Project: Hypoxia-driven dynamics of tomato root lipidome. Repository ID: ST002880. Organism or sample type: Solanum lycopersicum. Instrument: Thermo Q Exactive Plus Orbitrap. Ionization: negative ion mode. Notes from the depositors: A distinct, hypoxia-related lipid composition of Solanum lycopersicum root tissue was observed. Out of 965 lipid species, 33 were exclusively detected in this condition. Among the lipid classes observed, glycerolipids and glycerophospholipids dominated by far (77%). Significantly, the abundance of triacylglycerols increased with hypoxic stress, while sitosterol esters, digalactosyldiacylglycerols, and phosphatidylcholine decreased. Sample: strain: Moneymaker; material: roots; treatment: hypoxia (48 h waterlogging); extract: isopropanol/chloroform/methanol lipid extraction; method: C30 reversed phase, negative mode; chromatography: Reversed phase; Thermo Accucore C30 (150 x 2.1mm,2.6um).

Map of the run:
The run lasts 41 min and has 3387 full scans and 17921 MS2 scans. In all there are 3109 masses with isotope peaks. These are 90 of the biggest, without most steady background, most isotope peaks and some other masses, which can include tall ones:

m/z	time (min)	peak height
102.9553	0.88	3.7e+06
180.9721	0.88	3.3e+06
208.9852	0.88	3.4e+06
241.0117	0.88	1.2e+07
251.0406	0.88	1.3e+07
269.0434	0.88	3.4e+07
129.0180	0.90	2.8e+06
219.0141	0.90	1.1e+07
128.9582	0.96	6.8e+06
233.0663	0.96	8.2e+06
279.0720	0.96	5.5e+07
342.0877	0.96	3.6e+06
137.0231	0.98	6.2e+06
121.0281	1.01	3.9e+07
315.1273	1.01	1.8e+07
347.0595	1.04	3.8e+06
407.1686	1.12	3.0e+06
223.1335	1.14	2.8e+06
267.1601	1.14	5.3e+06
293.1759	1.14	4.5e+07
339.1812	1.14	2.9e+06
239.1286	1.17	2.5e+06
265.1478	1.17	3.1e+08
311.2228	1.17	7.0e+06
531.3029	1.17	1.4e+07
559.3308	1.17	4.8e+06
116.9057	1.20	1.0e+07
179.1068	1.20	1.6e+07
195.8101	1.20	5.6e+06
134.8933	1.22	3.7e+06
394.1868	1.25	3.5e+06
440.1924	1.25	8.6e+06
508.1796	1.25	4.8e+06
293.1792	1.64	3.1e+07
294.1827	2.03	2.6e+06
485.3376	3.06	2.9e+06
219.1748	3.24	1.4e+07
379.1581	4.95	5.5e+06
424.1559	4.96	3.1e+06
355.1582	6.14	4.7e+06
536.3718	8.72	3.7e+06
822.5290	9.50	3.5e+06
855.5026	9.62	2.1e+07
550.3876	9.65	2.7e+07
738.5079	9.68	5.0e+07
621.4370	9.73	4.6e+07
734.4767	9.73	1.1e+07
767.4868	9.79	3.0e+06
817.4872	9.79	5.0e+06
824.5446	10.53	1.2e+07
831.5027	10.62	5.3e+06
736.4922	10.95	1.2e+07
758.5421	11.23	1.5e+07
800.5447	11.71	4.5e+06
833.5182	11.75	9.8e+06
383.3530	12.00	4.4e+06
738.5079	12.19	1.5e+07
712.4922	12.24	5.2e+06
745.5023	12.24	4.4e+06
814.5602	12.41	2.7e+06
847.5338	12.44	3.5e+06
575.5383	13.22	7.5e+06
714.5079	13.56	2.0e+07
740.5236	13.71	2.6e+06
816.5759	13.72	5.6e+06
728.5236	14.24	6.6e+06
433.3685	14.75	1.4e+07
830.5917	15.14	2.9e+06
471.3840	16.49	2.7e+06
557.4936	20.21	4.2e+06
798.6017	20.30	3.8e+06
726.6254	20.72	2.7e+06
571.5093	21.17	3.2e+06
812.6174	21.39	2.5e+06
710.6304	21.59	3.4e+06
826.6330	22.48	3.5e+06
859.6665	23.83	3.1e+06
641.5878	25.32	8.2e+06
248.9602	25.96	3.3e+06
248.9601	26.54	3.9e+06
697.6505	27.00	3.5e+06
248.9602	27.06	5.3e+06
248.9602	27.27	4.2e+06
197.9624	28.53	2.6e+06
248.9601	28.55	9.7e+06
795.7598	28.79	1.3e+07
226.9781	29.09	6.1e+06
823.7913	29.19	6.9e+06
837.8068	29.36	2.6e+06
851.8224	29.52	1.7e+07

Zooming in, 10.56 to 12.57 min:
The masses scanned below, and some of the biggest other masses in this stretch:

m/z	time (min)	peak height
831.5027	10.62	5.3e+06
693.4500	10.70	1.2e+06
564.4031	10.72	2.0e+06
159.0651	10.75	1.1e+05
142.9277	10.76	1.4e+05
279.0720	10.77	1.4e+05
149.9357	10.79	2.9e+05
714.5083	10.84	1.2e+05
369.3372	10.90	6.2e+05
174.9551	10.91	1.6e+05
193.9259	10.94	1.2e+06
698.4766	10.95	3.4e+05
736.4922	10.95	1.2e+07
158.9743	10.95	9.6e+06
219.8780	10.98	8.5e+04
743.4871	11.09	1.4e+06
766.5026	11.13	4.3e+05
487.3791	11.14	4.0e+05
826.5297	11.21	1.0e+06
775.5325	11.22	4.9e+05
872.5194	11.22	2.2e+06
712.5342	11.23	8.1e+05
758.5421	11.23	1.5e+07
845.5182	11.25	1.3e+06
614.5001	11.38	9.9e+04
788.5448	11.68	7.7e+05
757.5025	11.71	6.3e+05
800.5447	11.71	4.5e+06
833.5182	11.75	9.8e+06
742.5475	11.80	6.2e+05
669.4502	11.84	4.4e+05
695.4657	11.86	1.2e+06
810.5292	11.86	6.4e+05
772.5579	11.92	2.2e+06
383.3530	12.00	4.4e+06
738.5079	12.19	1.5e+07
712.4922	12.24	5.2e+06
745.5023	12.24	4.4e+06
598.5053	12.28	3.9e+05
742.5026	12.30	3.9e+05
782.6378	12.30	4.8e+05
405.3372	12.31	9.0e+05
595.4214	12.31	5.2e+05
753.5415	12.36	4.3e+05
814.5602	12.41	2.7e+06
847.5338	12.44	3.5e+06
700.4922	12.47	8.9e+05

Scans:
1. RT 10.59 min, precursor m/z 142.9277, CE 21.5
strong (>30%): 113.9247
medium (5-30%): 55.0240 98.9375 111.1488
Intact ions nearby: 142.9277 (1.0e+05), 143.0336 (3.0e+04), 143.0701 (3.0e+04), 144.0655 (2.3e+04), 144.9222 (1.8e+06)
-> Likely inorganic or metal-containing ion. Confidence 0.65.

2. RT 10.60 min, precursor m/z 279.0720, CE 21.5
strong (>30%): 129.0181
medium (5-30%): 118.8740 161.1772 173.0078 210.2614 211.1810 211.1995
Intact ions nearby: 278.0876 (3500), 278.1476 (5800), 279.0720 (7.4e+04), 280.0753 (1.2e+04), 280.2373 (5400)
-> Composition C10H15O9-; not identified further. This scan alone may not settle the call.

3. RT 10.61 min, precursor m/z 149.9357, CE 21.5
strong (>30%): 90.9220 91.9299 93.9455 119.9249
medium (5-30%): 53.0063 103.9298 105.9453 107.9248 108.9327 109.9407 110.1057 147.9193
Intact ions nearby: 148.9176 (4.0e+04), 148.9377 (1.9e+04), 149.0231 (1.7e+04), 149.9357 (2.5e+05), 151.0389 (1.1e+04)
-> Likely inorganic or metal-containing ion. Confidence 0.80.

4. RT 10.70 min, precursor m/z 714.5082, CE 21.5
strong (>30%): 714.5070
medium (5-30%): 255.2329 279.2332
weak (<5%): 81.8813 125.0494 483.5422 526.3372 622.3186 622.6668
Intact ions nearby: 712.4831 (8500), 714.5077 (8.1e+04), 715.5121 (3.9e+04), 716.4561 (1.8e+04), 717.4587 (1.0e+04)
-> Ion C39H73NO8P-, likely [M-H]- of C39H74NO8P; structure open. Confidence 0.83. Class: Glycerophospholipids.
Assigned peaks: 255.2329 C16H31O2- | 279.2332 C18H31O2- | 714.5070 C39H73NO8P- (precursor)

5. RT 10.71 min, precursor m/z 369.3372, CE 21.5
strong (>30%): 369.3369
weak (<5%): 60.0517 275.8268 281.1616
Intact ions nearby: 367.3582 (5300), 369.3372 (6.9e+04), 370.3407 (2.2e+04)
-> Best ion formula, uncertain: C23H45O3-. This scan alone may not settle the call.

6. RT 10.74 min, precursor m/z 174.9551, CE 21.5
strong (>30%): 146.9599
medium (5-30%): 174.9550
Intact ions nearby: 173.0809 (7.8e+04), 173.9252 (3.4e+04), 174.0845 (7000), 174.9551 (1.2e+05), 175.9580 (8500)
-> Likely inorganic or metal-containing ion. This scan alone may not settle the call. Confidence 0.78.

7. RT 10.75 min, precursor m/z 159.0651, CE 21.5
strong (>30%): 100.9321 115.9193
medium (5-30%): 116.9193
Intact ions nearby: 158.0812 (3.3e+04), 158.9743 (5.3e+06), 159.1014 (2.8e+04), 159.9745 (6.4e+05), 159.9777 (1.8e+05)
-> Likely inorganic or metal-containing ion. Confidence 0.80. The spectrum may be mixed.

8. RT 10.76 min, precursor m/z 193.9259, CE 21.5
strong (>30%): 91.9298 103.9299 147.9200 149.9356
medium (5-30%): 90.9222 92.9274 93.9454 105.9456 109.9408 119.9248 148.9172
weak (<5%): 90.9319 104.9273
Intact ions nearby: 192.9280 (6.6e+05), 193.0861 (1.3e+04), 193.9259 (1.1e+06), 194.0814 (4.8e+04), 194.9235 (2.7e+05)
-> Likely inorganic or metal-containing ion. Confidence 0.80.

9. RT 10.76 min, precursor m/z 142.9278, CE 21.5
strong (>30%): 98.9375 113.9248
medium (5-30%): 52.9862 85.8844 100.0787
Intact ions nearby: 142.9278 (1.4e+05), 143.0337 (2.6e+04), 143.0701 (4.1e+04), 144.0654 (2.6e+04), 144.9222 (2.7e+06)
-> Likely inorganic or metal-containing ion. This scan alone may not settle the call. Confidence 0.78.

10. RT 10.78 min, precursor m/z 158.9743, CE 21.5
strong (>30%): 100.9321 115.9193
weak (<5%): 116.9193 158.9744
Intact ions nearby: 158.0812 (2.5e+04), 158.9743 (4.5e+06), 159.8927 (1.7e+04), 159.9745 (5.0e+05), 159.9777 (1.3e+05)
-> Likely inorganic or metal-containing ion. Confidence 0.80.

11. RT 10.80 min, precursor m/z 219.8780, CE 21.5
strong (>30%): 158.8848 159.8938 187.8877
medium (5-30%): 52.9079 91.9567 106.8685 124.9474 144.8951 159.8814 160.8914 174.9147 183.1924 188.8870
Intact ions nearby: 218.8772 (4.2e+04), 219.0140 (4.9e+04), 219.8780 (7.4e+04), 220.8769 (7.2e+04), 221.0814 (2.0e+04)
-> Likely inorganic or metal-containing ion. Confidence 0.80.

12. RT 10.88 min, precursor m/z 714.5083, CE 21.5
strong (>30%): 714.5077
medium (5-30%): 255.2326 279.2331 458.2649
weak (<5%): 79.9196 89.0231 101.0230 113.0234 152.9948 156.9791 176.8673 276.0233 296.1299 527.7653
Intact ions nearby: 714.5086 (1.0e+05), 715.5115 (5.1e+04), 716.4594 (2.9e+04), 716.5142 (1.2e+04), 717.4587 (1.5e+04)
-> Composition C39H73NO8P-; not identified further. Confidence 0.97. Class: Glycerophospholipids. This scan alone may not settle the call.
Assigned peaks: 113.0234 C5H5O3- | 152.9948 C3H6O5P- | 255.2326 C16H31O2- | 279.2331 C18H31O2- | 714.5077 C39H73NO8P- (precursor)

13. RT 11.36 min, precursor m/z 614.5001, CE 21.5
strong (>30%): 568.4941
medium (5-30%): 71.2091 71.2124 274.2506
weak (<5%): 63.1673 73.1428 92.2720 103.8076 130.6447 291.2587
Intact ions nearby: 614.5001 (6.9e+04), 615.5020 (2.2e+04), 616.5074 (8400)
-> Best ion formula, uncertain: C35H68NO7-. Confidence 0.89. Class: Sphingolipids.
Assigned peaks: 568.4941 C34H66NO5- loss of CH2O2

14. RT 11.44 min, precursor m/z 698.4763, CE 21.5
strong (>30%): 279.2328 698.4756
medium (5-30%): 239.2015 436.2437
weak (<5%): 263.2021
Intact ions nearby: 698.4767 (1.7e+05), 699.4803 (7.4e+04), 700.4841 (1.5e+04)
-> Ion C38H69NO8P-, likely [M-H]- of C38H70NO8P; structure open. Confidence 1.00. Class: Glycerophospholipids.
Assigned peaks: 239.2015 C15H27O2- | 263.2021 C17H27O2- | 279.2328 C18H31O2- | 698.4756 C38H69NO8P- (precursor)

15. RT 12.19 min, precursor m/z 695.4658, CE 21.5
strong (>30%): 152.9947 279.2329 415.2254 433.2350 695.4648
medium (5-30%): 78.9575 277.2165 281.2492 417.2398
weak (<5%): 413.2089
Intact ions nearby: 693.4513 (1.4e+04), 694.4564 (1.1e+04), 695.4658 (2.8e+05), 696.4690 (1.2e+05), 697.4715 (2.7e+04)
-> The fragments point to phosphatidic acid: PA 18:2_18:2, C39H69O8P, [M-H]-. Double-bond positions are not determined.
Assigned peaks: 277.2165 C18H29O2- | 279.2329 C18H31O2- | 281.2492 C18H33O2- | 415.2254 C21H36O6P- | 417.2398 C21H38O6P- | 433.2350 C21H38O7P- | 695.4648 C39H68O8P- (precursor)

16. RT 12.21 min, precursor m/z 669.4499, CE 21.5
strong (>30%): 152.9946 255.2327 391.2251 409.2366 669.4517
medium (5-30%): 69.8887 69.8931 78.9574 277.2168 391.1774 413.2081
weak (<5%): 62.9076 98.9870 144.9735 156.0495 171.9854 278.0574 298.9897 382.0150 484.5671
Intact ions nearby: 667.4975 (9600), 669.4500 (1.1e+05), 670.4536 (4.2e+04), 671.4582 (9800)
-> [M-H]- of PA 16:0_18:3, C37H67O8P (rule-based lipid annotation).
Assigned peaks: 255.2327 C16H31O2- | 277.2168 C18H29O2- | 391.2251 C19H36O6P- | 409.2366 C19H38O7P- | 669.4517 C37H66O8P- (precursor)

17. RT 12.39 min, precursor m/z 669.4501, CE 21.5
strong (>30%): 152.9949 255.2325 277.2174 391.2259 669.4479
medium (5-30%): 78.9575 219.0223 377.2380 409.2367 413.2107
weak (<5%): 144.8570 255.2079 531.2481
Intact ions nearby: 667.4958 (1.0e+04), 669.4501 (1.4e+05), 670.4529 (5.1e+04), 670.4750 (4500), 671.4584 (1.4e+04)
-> Lipid: PA 16:0_18:3 (C37H67O8P, [M-H]-).
Assigned peaks: 152.9949 C3H6O5P- | 219.0223 C11H8O3P- | 255.2325 C16H31O2- | 277.2174 C18H29O2- | 391.2259 C19H36O6P- | 409.2367 C19H38O7P- | 669.4479 C37H66O8P- (precursor)

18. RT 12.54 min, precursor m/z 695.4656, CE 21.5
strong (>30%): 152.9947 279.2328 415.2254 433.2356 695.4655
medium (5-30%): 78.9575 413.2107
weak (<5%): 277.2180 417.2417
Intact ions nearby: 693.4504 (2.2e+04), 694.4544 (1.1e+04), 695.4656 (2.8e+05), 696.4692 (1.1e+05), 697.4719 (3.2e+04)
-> Lipid: PA 18:2_18:2 (C39H69O8P, [M-H]-).
Assigned peaks: 152.9947 C3H6O5P- | 279.2328 C18H31O2- | 415.2254 C21H36O6P- | 417.2417 C21H38O6P- | 433.2356 C21H38O7P- | 695.4655 C39H68O8P- (precursor)

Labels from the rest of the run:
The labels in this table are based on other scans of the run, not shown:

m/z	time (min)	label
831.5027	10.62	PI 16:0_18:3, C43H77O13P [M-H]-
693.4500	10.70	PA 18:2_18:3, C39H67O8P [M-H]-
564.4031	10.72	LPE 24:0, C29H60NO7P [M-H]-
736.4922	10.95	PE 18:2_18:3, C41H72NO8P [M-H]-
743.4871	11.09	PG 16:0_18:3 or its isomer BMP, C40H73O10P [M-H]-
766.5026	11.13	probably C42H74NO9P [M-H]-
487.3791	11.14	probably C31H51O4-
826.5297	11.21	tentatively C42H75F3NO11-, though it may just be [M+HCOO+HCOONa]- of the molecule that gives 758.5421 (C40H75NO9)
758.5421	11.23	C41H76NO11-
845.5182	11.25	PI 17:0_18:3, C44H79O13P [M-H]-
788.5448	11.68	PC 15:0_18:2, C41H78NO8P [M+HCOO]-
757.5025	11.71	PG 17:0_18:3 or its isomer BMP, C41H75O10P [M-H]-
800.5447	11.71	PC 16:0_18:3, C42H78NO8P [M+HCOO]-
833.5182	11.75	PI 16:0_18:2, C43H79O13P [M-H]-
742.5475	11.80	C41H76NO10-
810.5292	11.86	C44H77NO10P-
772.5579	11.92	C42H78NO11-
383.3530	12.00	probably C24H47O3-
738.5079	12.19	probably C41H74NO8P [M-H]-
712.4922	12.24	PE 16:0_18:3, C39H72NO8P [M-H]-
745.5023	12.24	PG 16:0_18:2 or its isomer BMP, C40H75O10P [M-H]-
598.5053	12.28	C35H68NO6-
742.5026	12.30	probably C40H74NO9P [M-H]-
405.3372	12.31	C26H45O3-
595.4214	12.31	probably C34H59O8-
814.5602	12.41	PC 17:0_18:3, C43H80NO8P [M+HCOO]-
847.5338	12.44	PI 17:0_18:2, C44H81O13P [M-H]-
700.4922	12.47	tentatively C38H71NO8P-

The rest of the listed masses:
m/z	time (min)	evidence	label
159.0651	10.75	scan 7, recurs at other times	probably an inorganic or metal-containing ion (perhaps background, or a peak's tail)
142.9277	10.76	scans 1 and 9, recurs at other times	probably an inorganic or metal-containing ion (perhaps background, or a peak's tail)
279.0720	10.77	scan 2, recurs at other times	probably C10H15O9- (perhaps background, or a peak's tail)
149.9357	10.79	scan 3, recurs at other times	probably an inorganic or metal-containing ion (perhaps background, or a peak's tail)
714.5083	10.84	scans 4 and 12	probably C39H74NO8P [M-H]-
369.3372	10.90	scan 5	tentatively C23H45O3-
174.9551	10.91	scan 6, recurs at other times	probably an inorganic or metal-containing ion (perhaps background, or a peak's tail)
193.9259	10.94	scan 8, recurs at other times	probably an inorganic or metal-containing ion (perhaps background, or a peak's tail)
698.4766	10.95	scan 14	probably C38H70NO8P [M-H]-
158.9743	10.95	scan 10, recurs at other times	probably an inorganic or metal-containing ion (perhaps background, or a peak's tail)
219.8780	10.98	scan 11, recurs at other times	probably an inorganic or metal-containing ion (perhaps background, or a peak's tail)
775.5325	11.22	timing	probably [M+NO3]- of the molecule that gives 758.5421 (C40H75NO9)
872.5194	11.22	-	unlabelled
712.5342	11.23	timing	probably [M-H]- of the molecule that gives 758.5421 (C40H75NO9)
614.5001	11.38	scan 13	tentatively C35H68NO7-
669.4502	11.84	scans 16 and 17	PA 16:0_18:3, C37H67O8P [M-H]-
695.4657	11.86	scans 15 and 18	PA 18:2_18:2, C39H69O8P [M-H]-
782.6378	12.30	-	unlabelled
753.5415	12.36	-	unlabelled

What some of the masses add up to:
- At 11.23 min, 3 masses probably come from one molecule, C40H75NO9: 758.5421 [M+HCOO]-, 712.5342 [M-H]- and 775.5325 [M+NO3]-.